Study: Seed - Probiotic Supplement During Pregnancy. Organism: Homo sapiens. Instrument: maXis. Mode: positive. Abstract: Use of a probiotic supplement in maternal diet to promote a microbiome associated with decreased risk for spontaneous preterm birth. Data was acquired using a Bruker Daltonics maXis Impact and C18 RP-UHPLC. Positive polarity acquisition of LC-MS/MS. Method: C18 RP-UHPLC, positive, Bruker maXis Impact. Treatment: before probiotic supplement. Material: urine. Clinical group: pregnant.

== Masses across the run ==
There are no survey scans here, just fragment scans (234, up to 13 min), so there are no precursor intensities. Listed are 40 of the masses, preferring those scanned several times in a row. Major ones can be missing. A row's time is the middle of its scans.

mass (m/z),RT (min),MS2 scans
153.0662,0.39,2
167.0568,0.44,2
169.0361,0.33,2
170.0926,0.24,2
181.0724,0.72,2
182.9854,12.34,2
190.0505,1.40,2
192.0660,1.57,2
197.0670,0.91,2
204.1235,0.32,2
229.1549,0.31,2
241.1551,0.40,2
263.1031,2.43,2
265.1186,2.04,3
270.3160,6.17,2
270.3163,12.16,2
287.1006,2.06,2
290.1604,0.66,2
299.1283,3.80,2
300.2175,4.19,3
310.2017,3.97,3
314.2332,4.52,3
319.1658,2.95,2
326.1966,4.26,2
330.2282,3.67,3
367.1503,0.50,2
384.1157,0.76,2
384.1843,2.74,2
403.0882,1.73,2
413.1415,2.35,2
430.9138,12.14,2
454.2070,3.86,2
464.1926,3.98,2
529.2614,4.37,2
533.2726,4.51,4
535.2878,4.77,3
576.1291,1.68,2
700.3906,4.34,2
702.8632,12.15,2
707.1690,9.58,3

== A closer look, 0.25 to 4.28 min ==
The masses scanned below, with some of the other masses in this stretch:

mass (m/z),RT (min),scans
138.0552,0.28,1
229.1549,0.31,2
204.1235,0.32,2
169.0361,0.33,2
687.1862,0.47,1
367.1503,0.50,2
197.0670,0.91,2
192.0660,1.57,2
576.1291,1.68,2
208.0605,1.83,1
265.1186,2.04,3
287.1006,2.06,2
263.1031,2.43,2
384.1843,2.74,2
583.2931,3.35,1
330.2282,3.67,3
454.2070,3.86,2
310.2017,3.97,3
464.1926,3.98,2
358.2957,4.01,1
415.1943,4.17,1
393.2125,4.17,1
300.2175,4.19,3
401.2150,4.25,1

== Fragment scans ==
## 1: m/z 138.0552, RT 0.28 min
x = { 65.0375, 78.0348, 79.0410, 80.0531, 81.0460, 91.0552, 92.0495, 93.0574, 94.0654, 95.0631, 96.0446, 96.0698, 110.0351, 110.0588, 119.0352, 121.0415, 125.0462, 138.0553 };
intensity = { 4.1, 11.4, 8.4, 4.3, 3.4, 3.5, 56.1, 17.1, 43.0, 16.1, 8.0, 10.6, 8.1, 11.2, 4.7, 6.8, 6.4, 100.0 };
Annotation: The ion is C7H8NO2+. A better scan would help confirm this.
Assigned peaks:
  78.0348 = C5H4N+ (loss of C2H4O2)
  79.0410 = C5H5N+•
  92.0495 = C6H6N+ (loss of CH2O2)
  93.0574 = C6H7N+•
  94.0654 = C6H8N+ (loss of CO2)
  96.0446 = C5H6NO+ (loss of C2H2O)
  138.0553 = C7H8NO2+ precursor

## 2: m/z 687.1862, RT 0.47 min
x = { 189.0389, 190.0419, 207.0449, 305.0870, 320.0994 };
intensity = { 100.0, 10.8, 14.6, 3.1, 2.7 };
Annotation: Tentative formulas, best first: C39H28N4NaO7+, score 0.09. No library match.

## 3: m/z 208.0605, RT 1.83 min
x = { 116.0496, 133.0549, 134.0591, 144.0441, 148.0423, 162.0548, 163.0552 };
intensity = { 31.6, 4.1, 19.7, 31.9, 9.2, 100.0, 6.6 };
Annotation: Best ion formula, uncertain: C10H10NO4+. This spectrum alone may not be enough to confirm it.
Chance of each structure for C10H9NO4 [M+H]+:
  2-(7-hydroxy-2-oxo-1,3-dihydroindol-3-yl)acetic acid, O=C(O)CC1C(=O)Nc2c(O)cccc21 0.10
  2-(6-hydroxy-2-oxo-1,3-dihydroindol-3-yl)acetic acid, O=C(O)CC1C(=O)Nc2cc(O)ccc21 0.03
  something else 0.87
Assigned peaks:
  116.0496 = C8H6N+ (loss of C2H4O4)
  144.0441 = C9H6NO+ (loss of CH2O2 + H2O)
  162.0548 = C9H8NO2+ (loss of CH2O2)

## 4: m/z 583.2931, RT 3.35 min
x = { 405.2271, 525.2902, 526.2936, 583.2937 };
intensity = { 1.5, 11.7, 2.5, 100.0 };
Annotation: Best ion formula, uncertain: C34H39N4O5+.

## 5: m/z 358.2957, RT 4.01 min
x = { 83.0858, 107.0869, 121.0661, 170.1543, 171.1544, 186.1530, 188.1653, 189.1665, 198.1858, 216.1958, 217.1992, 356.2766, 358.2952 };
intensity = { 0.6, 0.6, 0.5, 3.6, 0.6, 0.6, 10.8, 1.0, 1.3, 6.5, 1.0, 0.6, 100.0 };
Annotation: Best ion formula, uncertain: C20H40NO4+.
Assigned peaks:
  83.0858 = C6H11+
  107.0869 = C8H11+
  121.0661 = C8H9O+
  170.1543 = C10H20NO+
  188.1653 = C10H22NO2+
  198.1858 = C12H24NO+
  216.1958 = C12H26NO2+
  358.2952 = C20H40NO4+ precursor

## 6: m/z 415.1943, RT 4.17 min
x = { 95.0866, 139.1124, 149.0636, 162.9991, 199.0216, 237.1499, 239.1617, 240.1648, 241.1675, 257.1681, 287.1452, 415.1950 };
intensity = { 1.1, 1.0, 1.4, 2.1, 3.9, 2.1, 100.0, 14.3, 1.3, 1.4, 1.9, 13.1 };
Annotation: Best ion formula, uncertain: C18H32NaO9+. This ion alone may not settle the call.
Assigned peaks:
  239.1617 = C12H24NaO3+
  415.1950 = C18H32NaO9+ precursor

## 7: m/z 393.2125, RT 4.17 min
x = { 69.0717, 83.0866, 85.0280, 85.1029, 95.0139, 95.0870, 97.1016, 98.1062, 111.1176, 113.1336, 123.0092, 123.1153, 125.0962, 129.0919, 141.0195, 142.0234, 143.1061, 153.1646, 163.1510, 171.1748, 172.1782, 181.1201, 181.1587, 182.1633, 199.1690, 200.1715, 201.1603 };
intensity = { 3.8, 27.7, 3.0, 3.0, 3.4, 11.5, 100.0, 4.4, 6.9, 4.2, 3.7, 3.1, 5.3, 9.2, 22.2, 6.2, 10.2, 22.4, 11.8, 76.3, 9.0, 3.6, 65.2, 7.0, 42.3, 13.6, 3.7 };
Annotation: Best ion formula, uncertain: C18H33O9+.
Assigned peaks:
  83.0866 = C6H11+
  97.1016 = C7H13+
  111.1176 = C8H15+
  113.1336 = C8H17+
  125.0962 = C8H13O+
  129.0919 = C7H13O2+
  141.0195 = C6H5O4+
  153.1646 = C11H21+
  171.1748 = C11H23O+
  181.1587 = C12H21O+
  199.1690 = C12H23O2+

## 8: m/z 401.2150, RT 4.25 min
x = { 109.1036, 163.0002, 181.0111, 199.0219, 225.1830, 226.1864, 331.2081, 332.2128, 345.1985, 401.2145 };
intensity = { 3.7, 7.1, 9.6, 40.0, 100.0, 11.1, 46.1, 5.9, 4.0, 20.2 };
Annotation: Best ion formula, uncertain: C18H34NaO8+.
Assigned peaks:
  199.0219 = C6H8NaO6+
  225.1830 = C12H26NaO2+
  401.2145 = C18H34NaO8+ precursor

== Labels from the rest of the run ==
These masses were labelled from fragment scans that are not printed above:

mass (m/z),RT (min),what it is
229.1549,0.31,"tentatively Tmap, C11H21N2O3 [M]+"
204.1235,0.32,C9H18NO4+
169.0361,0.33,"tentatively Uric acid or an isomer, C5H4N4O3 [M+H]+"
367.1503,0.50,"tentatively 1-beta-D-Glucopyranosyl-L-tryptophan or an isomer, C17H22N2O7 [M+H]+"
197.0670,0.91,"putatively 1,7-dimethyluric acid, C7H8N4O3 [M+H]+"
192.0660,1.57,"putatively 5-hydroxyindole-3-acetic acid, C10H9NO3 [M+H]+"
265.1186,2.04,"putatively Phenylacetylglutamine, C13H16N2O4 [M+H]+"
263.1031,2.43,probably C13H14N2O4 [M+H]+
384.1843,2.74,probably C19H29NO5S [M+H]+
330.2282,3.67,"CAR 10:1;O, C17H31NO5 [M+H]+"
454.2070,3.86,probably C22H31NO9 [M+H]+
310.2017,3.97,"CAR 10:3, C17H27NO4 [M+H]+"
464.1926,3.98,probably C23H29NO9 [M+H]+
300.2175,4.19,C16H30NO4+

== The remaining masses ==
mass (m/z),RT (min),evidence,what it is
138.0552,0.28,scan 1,probably C7H8NO2+
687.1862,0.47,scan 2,unknown
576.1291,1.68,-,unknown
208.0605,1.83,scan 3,tentatively C10H10NO4+
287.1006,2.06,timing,probably [M+Na]+ of the molecule that gives 265.1186 (putatively Phenylacetylglutamine)
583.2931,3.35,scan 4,tentatively C34H39N4O5+
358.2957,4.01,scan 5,tentatively C20H40NO4+
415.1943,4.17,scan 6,tentatively C18H32NaO9+
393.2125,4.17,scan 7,tentatively C18H33O9+
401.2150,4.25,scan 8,tentatively C18H34NaO8+

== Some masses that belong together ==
- At 2.04 min, 2 masses probably come from one molecule, putatively Phenylacetylglutamine (C13H16N2O4): 265.1186 [M+H]+ and 287.1006 [M+Na]+.